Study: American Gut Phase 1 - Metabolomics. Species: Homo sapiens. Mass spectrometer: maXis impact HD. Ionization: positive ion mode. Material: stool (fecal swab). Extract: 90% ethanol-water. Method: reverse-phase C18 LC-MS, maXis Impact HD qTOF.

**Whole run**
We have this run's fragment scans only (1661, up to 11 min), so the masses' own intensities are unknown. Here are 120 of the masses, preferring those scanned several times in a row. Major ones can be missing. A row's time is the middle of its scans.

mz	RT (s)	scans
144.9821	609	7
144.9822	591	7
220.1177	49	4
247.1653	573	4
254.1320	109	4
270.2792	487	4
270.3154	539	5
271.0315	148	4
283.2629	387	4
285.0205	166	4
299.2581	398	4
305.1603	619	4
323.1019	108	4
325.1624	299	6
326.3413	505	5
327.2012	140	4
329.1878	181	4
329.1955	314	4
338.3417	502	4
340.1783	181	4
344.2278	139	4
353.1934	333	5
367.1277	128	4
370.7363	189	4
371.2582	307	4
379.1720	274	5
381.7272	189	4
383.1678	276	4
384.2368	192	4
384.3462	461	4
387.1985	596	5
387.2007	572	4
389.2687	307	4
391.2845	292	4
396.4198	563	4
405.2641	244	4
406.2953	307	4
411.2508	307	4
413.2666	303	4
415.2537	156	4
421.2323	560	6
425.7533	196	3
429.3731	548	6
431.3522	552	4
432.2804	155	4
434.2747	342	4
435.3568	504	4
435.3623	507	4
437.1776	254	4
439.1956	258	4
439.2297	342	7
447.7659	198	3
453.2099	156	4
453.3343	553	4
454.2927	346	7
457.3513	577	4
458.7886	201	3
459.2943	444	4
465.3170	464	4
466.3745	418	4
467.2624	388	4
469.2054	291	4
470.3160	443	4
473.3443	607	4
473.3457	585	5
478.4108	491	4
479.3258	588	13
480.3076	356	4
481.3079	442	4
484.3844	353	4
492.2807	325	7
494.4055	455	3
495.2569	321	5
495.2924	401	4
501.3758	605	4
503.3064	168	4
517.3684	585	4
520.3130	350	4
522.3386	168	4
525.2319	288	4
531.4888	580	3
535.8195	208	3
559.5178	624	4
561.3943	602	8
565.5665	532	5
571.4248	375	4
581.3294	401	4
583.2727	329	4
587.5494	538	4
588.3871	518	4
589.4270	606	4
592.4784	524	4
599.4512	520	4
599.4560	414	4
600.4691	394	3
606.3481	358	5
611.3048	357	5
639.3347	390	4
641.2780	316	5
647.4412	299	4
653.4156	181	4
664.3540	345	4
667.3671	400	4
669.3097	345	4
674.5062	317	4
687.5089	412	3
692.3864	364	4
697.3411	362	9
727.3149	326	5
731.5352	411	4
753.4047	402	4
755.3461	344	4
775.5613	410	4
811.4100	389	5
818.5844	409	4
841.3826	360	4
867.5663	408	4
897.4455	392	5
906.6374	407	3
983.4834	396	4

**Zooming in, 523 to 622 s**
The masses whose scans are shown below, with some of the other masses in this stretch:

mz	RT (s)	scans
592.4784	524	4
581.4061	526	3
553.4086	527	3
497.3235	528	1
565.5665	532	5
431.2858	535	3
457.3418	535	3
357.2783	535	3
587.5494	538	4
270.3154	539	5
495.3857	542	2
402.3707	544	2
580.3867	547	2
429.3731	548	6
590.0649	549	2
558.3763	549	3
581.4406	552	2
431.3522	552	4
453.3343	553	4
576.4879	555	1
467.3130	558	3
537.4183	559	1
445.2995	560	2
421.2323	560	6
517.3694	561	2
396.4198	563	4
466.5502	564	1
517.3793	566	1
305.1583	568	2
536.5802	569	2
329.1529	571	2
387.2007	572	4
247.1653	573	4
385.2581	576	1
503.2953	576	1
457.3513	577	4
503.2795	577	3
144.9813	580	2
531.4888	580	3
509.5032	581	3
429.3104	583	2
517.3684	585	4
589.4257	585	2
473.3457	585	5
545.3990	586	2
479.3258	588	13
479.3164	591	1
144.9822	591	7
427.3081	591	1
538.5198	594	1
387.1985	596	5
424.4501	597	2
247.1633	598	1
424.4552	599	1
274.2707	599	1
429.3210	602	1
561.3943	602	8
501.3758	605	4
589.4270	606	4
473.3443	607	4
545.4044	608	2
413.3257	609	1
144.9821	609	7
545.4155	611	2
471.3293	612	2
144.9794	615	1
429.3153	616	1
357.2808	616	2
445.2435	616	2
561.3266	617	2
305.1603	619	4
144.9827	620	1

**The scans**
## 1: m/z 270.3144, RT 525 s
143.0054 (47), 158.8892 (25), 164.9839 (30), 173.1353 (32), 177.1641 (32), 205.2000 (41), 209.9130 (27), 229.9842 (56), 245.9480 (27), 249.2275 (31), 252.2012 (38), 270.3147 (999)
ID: Best ion formula, uncertain: C18H40N+. This scan alone may not settle the call.

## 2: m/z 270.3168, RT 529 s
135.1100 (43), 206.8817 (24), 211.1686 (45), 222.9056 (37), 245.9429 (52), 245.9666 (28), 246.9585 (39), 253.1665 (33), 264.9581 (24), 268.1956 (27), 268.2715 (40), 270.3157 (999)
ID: Best ion formula, uncertain: C18H40N+. This scan alone may not settle the call.

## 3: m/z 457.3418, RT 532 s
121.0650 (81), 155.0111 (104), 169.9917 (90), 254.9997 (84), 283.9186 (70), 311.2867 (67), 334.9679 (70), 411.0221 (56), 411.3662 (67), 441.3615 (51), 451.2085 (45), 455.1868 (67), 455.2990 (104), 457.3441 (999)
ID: Best ion formula, uncertain: C28H45N2O3+. This scan alone may not settle the call.

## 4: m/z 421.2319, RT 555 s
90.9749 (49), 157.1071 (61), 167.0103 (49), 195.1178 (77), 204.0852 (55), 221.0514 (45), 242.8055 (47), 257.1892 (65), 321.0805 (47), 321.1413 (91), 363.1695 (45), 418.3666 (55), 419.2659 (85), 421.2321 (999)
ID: [M+Na]+ of C18H39O7P, probably Tri(butoxyethyl)phosphate, CCCCOCCOP(=O)(OCCOCCCC)OCCOCCCC.

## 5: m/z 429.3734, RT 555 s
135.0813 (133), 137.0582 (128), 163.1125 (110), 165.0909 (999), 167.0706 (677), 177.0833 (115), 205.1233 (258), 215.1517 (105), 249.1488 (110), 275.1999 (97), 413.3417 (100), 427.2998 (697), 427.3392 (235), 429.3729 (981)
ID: Best ion formula, uncertain: C29H49O2+.

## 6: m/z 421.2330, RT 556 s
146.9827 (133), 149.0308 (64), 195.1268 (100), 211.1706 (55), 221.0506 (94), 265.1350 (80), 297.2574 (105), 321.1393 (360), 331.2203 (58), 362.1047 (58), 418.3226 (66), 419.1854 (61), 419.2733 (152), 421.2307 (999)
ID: Ion formula C18H39NaO7P+; adduct and structure open.

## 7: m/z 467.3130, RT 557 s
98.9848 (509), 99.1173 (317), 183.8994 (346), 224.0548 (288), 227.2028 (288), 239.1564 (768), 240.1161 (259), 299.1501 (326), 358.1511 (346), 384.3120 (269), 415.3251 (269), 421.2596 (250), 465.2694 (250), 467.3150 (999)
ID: Best ion formula, uncertain: C23H48O7P+.

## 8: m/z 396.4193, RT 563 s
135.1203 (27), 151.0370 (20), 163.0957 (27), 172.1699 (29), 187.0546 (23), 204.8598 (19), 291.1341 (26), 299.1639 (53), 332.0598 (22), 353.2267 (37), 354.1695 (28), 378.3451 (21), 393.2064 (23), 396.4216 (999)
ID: Best ion formula, uncertain: C26H54NO+. This scan alone may not settle the call.

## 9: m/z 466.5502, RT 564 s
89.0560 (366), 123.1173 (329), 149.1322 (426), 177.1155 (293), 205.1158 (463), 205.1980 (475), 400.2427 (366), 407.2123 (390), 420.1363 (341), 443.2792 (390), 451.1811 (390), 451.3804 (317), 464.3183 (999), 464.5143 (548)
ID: Low-mass fragments fit 149.1322 C11H17+, 123.1173 C9H15+. No confident formula. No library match.

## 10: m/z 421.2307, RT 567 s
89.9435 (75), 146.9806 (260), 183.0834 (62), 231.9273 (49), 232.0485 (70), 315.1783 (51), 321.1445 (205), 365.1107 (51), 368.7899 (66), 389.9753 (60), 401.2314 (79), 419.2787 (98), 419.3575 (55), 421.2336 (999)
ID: [M+Na]+ of C18H39O7P; best candidate, uncertain: Tri(butoxyethyl)phosphate, CCCCOCCOP(=O)(OCCOCCCC)OCCOCCCC.

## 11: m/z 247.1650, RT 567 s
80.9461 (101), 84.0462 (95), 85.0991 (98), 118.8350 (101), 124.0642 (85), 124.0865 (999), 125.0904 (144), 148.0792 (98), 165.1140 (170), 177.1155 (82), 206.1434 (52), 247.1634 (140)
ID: Best ion formula, uncertain: C11H23N2O4+. Some main peaks are unassigned, so the spectrum may be mixed.

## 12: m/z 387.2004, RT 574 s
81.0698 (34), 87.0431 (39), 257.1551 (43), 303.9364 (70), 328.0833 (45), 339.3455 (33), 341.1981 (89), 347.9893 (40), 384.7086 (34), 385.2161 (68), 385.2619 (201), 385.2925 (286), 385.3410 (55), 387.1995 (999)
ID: Low-mass fragments fit 87.0431 C4H7O2+, 81.0698 C6H9+. No confident formula. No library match.

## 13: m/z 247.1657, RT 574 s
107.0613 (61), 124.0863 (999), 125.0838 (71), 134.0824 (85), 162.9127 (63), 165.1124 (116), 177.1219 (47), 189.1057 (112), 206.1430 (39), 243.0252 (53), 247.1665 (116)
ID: Ion formula C12H19N6+; adduct and structure open. This scan alone may not settle the call.
Peak formulas, by exact mass: 124.0863 = C6H10N3+; 165.1124 = C8H13N4+ (C4H6N2 lost); 247.1665 = C12H19N6+ precursor

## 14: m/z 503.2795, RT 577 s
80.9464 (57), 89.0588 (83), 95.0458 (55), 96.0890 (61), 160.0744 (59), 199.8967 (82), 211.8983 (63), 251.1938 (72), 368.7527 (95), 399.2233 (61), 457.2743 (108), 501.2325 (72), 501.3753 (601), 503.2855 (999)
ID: Neutral losses: CH2O2 to 457.2743. Low-mass fragments fit 89.0588 C4H9O2+. No confident formula. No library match.

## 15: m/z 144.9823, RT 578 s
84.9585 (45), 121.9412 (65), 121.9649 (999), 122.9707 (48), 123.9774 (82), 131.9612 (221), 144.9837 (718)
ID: Likely inorganic or metal-containing ion.

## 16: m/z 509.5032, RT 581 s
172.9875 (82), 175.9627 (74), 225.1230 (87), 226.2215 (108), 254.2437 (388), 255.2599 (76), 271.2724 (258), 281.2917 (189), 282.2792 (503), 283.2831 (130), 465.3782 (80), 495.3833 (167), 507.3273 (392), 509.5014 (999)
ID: Best ion formula, uncertain: C32H65N2O2+. This scan alone may not settle the call.

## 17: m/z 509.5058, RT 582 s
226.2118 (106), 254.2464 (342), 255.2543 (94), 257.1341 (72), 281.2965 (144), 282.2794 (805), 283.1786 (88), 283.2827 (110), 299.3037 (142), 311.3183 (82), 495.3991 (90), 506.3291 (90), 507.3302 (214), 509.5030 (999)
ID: Best ion formula, uncertain: C32H65N2O2+. This scan alone may not settle the call.
Peak formulas, by exact mass: 254.2464 = C16H32NO+; 282.2794 = C18H36NO+; 299.3037 = C18H39N2O+; 509.5030 = C32H65N2O2+ precursor
Chance of each structure for C32H64N2O2 [M+H]+: N-[2-(tetradecanoylamino)ethyl]hexadecanamide, CCCCCCCCCCCCCCCC(=O)NCCNC(=O)CCCCCCCCCCCCC 11%; N-[4-(tetradecanoylamino)butyl]tetradecanamide, CCCCCCCCCCCCCC(=O)NCCCCNC(=O)CCCCCCCCCCCCC 3%; something else 86%

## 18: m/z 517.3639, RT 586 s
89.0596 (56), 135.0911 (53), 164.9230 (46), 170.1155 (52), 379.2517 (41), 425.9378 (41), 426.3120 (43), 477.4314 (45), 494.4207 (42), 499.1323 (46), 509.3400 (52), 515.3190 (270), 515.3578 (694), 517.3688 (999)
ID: Low-mass fragments fit 135.0911 C8H11N2+, 89.0596 C4H9O2+. No confident formula. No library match.

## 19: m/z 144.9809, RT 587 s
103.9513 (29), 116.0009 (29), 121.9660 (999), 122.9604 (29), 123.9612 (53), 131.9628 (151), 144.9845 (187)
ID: Likely inorganic or metal-containing ion.

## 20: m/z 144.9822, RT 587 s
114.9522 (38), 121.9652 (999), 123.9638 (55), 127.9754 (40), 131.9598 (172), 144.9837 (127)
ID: Likely inorganic or metal-containing ion.

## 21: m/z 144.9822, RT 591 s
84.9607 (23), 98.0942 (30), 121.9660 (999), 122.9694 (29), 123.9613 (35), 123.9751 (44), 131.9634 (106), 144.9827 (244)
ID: Likely inorganic or metal-containing ion.

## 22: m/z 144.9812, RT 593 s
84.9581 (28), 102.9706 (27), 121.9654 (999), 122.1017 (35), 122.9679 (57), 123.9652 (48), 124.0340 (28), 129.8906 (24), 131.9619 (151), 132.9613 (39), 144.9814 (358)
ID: Likely inorganic or metal-containing ion.

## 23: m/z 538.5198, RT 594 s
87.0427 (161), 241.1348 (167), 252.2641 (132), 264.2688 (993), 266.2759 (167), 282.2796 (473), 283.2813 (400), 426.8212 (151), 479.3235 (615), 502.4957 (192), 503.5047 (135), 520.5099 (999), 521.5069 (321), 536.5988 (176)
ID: Fragments are those of a ceramide. Mass fits Cer 18:1;O2/16:0, C34H67NO3, as [M+H]+.
Peak formulas, by exact mass: 264.2688 = C18H34N+; 282.2796 = C18H36NO+; 502.4957 = C34H64NO+ (2 H2O lost); 520.5099 = C34H66NO2+ (H2O lost)

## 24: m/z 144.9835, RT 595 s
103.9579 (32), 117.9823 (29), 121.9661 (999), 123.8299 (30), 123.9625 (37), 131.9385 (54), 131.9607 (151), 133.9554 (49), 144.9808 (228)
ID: Likely inorganic or metal-containing ion.

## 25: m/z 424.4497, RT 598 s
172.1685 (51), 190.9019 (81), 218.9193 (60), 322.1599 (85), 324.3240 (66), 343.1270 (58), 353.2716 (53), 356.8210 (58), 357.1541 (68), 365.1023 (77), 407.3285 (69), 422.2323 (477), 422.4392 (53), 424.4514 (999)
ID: Best ion formula, uncertain: C28H58NO+. This scan alone may not settle the call.

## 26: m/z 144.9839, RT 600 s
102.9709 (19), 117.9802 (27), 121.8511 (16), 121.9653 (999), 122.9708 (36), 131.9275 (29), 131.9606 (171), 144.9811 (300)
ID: Likely inorganic or metal-containing ion.

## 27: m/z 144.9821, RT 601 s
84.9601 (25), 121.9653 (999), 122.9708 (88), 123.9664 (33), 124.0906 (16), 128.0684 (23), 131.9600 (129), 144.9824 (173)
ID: Likely inorganic or metal-containing ion.

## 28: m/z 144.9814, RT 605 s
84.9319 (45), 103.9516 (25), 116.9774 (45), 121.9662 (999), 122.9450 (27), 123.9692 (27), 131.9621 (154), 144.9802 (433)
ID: Likely inorganic or metal-containing ion.

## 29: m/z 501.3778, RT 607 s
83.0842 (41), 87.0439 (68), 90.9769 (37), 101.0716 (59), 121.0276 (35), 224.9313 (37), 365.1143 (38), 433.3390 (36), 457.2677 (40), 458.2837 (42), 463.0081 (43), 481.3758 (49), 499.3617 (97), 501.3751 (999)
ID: Low-mass fragments fit 101.0716 C4H9N2O+, 87.0439 C4H7O2+. No confident formula. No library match.

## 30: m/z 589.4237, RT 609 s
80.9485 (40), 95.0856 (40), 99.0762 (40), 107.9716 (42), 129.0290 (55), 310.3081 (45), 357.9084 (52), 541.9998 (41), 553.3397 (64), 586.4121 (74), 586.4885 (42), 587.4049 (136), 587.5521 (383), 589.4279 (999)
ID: Low-mass fragments fit 95.0856 C7H11+. No confident formula. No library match.

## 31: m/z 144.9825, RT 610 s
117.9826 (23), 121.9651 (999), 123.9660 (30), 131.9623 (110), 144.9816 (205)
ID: Likely inorganic or metal-containing ion.

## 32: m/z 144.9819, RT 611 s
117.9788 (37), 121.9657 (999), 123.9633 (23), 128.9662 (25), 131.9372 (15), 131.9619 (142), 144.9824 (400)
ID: Likely inorganic or metal-containing ion.

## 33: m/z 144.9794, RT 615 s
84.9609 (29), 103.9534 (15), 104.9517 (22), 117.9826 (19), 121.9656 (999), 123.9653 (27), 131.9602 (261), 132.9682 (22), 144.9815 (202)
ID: Likely inorganic or metal-containing ion.

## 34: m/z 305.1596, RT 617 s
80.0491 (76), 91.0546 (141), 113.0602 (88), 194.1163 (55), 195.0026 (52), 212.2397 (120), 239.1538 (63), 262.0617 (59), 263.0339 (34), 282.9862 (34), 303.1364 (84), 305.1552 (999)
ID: Low-mass fragments fit 113.0602 C6H9O2+, 91.0546 C7H7+, 80.0491 C5H6N+. No confident formula. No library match.

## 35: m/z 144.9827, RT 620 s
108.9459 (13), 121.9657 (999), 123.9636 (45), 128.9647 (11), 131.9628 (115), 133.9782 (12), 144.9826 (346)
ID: Likely inorganic or metal-containing ion.

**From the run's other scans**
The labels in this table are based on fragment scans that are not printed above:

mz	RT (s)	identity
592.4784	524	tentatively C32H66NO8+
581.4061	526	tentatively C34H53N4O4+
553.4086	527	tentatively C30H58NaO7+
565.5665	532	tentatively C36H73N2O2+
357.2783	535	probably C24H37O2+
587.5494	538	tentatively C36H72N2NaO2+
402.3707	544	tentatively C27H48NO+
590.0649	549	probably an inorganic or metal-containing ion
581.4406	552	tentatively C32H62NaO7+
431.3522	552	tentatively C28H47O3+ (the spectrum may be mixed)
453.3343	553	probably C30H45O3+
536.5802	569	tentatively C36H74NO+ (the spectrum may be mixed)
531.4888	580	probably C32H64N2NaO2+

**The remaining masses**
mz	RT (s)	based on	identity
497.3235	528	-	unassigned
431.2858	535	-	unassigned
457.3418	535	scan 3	tentatively C28H45N2O3+
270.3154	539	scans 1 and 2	tentatively C18H40N+
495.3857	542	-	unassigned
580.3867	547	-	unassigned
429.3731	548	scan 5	tentatively C29H49O2+
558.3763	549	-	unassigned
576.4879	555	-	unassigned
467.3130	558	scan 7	tentatively C23H48O7P+
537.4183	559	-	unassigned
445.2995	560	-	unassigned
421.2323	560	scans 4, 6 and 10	likely Tri(butoxyethyl)phosphate, C18H39O7P [M+Na]+, usually a lab contaminant
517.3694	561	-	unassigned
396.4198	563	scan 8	tentatively C26H54NO+
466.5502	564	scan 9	unassigned
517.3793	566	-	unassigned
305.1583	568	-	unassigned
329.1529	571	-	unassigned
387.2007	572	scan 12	unassigned
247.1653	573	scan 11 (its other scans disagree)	tentatively C11H23N2O4+ (the spectrum may be mixed)
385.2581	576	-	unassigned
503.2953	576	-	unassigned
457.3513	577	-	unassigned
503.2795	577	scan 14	unassigned
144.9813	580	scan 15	probably an inorganic or metal-containing ion
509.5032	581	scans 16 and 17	tentatively C32H65N2O2+
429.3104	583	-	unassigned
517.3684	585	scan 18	unassigned
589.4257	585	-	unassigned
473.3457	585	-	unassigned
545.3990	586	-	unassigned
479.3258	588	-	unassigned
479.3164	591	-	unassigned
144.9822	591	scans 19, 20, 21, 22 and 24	probably an inorganic or metal-containing ion
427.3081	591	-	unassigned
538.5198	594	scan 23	Cer 18:1;O2/16:0, C34H67NO3 [M+H]+
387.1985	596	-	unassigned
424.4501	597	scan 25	tentatively C28H58NO+
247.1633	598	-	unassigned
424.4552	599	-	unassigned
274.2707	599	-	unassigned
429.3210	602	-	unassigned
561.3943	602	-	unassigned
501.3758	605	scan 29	unassigned
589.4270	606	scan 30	unassigned
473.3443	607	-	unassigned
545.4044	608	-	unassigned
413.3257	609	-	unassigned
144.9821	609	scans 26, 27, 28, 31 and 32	probably an inorganic or metal-containing ion
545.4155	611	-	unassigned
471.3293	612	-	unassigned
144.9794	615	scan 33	probably an inorganic or metal-containing ion
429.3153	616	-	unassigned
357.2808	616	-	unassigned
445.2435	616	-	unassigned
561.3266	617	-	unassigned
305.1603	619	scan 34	unassigned
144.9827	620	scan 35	probably an inorganic or metal-containing ion